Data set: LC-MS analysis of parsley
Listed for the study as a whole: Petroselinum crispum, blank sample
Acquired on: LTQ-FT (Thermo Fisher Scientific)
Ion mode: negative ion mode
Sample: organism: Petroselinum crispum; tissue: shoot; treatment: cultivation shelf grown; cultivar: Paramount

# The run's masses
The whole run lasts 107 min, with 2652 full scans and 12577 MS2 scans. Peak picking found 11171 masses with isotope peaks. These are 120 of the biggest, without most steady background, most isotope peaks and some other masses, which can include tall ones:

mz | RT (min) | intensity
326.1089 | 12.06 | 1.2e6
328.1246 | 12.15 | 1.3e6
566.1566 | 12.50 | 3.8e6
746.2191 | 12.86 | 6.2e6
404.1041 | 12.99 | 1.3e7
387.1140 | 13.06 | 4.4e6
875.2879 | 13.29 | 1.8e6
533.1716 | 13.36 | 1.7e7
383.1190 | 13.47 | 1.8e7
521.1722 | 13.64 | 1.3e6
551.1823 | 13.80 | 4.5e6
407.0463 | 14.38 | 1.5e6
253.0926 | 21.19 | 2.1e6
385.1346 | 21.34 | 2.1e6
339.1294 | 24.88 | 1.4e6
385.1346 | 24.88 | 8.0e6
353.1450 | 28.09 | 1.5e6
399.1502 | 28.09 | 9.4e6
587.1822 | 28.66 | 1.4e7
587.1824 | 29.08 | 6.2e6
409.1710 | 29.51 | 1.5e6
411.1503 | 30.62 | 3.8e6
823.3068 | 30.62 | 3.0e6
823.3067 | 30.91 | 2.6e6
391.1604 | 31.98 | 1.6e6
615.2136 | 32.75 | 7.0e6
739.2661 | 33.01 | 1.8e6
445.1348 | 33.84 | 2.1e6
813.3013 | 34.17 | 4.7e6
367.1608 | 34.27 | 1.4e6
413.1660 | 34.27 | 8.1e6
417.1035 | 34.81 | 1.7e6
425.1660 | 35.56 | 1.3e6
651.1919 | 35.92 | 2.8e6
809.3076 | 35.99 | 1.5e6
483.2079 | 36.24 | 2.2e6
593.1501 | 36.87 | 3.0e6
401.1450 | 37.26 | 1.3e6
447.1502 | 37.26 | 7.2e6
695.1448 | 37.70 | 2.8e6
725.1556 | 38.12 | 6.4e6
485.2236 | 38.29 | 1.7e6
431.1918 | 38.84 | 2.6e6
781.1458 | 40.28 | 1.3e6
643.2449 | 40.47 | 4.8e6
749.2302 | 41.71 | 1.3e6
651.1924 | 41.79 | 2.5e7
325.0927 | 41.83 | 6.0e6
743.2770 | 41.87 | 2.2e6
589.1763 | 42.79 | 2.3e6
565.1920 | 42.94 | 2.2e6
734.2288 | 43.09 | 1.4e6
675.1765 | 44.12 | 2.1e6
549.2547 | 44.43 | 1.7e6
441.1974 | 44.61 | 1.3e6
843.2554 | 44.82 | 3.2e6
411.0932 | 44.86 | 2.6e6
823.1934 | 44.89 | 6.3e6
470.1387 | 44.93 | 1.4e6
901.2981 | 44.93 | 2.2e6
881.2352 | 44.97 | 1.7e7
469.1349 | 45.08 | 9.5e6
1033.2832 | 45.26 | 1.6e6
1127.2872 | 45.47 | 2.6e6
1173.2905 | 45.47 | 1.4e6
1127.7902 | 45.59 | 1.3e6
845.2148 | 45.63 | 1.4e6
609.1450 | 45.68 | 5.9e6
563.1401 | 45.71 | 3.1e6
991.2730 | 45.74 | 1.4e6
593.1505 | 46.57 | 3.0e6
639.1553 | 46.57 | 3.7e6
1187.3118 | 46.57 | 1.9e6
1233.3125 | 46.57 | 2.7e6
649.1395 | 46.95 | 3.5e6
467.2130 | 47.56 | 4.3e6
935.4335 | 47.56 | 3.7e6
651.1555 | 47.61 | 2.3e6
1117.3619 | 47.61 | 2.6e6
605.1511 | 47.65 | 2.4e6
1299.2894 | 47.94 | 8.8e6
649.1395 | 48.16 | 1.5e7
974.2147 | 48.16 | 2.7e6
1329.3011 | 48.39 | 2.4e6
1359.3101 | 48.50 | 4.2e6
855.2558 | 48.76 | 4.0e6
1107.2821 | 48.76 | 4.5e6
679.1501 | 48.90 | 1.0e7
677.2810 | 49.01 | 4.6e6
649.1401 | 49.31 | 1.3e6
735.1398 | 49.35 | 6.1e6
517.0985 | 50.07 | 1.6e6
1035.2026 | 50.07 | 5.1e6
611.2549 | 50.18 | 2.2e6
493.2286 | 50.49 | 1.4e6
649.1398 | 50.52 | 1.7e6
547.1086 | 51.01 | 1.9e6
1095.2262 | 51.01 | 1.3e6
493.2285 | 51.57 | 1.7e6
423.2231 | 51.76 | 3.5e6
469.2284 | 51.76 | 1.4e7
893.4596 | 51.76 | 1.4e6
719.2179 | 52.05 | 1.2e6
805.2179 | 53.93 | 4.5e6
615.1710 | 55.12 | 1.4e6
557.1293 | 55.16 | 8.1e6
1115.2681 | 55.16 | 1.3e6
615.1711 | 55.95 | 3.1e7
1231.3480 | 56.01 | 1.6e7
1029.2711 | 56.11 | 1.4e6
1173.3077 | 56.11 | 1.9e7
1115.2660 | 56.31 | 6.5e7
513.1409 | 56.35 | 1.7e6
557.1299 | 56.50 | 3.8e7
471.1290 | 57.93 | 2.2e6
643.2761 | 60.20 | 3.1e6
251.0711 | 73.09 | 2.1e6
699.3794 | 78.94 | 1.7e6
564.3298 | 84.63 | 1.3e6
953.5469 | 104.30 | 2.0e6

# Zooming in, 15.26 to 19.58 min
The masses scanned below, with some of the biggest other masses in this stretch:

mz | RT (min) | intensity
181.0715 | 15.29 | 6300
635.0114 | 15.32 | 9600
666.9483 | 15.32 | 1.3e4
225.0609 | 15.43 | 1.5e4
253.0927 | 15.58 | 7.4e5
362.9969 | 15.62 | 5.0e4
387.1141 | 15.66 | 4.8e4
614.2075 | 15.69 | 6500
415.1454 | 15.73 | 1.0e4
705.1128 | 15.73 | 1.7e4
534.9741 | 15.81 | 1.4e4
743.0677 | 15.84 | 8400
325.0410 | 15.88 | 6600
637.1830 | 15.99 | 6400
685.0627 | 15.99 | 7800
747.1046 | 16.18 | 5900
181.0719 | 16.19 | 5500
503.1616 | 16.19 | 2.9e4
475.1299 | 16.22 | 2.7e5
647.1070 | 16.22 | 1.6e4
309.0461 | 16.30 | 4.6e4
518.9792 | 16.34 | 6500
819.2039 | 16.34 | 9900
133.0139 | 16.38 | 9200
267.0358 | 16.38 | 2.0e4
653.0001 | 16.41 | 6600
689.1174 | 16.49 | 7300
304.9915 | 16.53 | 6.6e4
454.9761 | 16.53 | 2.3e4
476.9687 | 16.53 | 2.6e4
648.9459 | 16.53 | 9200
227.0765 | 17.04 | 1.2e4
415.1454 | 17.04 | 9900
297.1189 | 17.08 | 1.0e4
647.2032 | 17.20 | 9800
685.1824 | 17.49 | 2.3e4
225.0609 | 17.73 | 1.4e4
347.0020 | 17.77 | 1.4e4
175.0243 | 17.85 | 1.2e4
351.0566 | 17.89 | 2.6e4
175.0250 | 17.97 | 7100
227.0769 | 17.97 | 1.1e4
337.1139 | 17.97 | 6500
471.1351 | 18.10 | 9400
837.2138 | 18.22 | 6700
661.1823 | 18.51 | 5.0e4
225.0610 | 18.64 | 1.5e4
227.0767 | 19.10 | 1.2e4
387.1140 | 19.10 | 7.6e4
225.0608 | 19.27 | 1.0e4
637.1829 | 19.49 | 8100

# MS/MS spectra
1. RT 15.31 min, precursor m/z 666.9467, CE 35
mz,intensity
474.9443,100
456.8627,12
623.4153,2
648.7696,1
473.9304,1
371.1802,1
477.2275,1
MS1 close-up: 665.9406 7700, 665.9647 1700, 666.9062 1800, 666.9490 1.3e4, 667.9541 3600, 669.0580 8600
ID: Likely inorganic or metal-containing ion. Estimated probability 0.65.

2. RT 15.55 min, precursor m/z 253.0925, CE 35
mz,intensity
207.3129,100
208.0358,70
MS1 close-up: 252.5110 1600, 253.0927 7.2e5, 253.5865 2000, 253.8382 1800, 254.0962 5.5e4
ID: Tentative composition C9H17O8-. This scan alone may not settle the call. Some main peaks are unassigned, so the spectrum may be mixed.

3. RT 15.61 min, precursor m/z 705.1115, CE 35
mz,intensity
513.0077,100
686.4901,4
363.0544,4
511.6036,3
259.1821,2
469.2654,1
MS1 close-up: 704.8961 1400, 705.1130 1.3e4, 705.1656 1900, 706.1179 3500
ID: Formula candidates: C22H29N2O24- 0.12.

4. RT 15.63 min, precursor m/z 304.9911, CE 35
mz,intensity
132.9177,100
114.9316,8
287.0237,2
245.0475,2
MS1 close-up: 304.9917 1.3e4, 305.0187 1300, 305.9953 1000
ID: Likely inorganic or metal-containing ion. Estimated probability 0.65.

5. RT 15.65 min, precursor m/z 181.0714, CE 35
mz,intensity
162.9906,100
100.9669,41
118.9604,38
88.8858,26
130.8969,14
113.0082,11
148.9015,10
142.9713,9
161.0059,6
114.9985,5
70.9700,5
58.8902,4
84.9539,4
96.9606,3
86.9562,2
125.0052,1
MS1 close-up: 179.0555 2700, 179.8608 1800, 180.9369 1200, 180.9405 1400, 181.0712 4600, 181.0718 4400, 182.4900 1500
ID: Tentative composition C6H13O6-. This scan alone may not settle the call. Some main peaks are unassigned, so the spectrum may be mixed. The spectrum may be mixed.

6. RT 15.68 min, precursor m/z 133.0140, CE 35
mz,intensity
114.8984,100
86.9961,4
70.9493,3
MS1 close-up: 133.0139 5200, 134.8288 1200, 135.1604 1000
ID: Tentative composition C4H5O5-. Some main peaks are unassigned, so the spectrum may be mixed.

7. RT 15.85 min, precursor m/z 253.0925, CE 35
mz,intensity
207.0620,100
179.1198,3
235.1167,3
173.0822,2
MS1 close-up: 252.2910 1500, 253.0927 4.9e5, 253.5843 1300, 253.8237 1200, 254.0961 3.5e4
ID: Tentative composition C9H17O8-. This scan alone may not settle the call. Some main peaks are unassigned, so the spectrum may be mixed.

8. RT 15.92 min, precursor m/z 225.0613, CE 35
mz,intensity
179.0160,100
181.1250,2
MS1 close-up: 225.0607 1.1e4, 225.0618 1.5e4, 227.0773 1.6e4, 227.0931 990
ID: Tentative composition C7H13O8-. This scan alone may not settle the call. Some main peaks are unassigned, so the spectrum may be mixed.

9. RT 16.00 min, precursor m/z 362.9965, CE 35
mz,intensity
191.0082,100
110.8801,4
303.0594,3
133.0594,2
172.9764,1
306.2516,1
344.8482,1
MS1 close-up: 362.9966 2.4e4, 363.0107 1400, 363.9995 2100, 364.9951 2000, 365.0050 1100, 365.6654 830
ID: Formula candidates: C11H11N2O8S2- 0.78. If right, neutral C11H12N2O8S2, [M-H]-.

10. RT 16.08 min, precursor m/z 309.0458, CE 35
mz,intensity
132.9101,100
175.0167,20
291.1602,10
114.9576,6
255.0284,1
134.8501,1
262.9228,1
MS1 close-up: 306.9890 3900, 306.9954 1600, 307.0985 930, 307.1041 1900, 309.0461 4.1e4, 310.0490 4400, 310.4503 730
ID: Likely inorganic or metal-containing ion. Estimated probability 0.65.

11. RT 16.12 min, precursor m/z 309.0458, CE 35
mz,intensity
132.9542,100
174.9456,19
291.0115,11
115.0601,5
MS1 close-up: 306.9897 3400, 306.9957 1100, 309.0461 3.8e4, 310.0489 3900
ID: Likely inorganic or metal-containing ion. Estimated probability 0.80.

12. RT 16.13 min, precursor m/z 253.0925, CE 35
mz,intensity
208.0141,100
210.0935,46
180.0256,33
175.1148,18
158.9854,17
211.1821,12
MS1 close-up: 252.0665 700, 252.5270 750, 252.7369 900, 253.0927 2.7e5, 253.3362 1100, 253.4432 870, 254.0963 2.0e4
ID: Tentative composition C9H17O8-. Some main peaks are unassigned, so the spectrum may be mixed.

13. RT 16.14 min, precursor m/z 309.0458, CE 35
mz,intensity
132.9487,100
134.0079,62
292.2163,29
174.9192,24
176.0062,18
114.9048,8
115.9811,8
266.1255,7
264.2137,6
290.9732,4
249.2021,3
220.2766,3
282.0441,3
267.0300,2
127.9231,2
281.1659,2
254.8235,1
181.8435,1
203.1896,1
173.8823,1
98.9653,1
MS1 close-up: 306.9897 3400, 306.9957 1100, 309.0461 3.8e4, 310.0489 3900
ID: Likely inorganic or metal-containing ion. This scan alone may not settle the call. Estimated probability 0.78.

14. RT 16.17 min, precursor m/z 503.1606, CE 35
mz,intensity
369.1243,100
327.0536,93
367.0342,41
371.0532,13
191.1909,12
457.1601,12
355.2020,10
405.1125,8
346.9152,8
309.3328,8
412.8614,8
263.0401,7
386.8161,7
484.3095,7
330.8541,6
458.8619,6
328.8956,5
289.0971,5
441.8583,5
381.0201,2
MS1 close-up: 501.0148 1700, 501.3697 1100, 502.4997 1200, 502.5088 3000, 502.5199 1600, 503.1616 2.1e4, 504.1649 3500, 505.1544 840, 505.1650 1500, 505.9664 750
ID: Formula candidates: C23H27N4O7S- 0.15.

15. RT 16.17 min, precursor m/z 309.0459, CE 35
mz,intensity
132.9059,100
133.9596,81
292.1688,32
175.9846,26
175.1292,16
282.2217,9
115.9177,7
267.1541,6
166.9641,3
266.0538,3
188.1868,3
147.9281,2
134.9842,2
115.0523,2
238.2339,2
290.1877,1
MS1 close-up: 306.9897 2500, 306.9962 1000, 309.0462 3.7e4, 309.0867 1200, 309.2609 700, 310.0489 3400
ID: Likely inorganic or metal-containing ion. This scan alone may not settle the call. Estimated probability 0.78.

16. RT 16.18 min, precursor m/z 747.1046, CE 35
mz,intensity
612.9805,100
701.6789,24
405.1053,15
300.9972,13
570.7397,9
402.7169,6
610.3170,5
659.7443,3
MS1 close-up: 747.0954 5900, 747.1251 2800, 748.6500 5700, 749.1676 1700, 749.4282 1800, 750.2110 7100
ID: Formula candidates: C25H32O24P- 0.09.

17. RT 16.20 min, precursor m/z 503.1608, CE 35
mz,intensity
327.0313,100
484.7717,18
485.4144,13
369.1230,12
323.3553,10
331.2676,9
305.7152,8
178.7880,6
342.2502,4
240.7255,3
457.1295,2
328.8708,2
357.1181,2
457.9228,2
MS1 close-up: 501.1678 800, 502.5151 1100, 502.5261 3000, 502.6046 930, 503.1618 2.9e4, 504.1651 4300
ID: Formula candidates: C31H23N2O5- 0.12.

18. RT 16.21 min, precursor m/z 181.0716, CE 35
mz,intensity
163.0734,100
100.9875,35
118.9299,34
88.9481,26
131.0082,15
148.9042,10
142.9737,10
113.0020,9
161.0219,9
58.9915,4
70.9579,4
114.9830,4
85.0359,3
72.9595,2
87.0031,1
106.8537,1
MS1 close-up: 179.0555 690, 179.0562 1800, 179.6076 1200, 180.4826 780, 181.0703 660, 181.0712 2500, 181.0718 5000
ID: Tentative composition C6H13O6-. Some main peaks are unassigned, so the spectrum may be mixed.

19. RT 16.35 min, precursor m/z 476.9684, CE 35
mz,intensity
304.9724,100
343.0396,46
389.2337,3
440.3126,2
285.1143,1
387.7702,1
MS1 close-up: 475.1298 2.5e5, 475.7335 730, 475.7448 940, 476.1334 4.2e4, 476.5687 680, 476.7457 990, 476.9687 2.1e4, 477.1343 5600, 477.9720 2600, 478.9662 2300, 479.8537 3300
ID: Formula candidates: C9H11N4O15P2- 0.10.

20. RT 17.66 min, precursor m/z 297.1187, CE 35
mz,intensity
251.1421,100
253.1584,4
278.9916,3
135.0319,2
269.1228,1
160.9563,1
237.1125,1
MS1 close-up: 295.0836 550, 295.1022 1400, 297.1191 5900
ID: Formula candidates: C16H17N4S- 0.11.

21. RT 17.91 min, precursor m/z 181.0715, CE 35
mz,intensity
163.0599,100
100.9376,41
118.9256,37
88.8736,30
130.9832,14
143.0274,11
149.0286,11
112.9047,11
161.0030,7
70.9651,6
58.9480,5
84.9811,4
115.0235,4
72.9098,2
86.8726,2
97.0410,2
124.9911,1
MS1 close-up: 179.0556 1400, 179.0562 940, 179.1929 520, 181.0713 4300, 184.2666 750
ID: Tentative composition C6H13O6-. Some main peaks are unassigned, so the spectrum may be mixed.

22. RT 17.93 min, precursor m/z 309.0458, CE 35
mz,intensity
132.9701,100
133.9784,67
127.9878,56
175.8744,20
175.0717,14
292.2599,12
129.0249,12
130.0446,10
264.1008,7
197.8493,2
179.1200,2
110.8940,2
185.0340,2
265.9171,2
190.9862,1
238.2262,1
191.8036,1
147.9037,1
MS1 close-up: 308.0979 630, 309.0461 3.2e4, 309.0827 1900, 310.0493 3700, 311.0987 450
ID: Likely inorganic or metal-containing ion. Estimated probability 0.65.

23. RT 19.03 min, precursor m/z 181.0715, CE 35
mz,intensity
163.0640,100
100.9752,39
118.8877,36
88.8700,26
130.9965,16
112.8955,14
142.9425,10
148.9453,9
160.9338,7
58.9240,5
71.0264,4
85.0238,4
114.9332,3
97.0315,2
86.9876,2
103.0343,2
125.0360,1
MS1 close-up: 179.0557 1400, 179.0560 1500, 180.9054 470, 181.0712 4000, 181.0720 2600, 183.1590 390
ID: Ion C6H13O6-, likely [M-H]- of C6H14O6; structure open. Some main peaks are unassigned, so the spectrum may be mixed.

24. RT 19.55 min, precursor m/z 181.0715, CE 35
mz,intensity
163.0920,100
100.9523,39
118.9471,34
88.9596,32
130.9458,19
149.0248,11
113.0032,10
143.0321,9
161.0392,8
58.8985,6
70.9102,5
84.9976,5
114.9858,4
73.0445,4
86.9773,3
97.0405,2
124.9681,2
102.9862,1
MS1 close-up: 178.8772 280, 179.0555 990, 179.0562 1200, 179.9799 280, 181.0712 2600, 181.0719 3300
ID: Tentative composition C6H13O6-. This scan alone may not settle the call. Some main peaks are unassigned, so the spectrum may be mixed.

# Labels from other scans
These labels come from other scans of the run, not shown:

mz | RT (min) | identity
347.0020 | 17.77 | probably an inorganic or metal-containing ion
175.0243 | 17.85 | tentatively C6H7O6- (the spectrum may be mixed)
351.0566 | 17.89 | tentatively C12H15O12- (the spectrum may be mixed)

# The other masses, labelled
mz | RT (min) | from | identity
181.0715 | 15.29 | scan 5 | tentatively C6H13O6- (the spectrum may be mixed)
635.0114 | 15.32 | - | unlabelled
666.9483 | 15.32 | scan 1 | probably an inorganic or metal-containing ion
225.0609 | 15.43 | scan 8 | tentatively C7H13O8- (the spectrum may be mixed)
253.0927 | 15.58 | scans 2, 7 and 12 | tentatively C9H17O8- (the spectrum may be mixed)
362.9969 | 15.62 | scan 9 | unlabelled
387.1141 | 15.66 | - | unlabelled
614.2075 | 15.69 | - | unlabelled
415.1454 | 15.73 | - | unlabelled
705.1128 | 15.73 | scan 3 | unlabelled
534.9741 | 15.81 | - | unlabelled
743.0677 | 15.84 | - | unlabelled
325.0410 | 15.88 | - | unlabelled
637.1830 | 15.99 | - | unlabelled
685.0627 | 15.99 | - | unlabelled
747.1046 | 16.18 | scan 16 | unlabelled
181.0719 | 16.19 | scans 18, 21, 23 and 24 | probably C6H14O6 [M-H]- (the spectrum may be mixed)
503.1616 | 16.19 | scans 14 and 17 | unlabelled
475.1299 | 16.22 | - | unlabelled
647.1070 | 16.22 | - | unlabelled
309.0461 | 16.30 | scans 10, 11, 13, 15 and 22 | probably an inorganic or metal-containing ion
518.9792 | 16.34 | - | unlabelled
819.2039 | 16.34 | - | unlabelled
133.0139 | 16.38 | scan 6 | tentatively C4H5O5- (the spectrum may be mixed)
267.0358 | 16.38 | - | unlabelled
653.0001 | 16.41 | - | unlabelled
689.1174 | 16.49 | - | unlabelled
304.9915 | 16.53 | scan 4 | probably an inorganic or metal-containing ion
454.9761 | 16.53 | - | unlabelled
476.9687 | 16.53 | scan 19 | unlabelled
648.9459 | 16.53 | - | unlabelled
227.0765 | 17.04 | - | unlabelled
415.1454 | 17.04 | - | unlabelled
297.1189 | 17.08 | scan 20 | unlabelled
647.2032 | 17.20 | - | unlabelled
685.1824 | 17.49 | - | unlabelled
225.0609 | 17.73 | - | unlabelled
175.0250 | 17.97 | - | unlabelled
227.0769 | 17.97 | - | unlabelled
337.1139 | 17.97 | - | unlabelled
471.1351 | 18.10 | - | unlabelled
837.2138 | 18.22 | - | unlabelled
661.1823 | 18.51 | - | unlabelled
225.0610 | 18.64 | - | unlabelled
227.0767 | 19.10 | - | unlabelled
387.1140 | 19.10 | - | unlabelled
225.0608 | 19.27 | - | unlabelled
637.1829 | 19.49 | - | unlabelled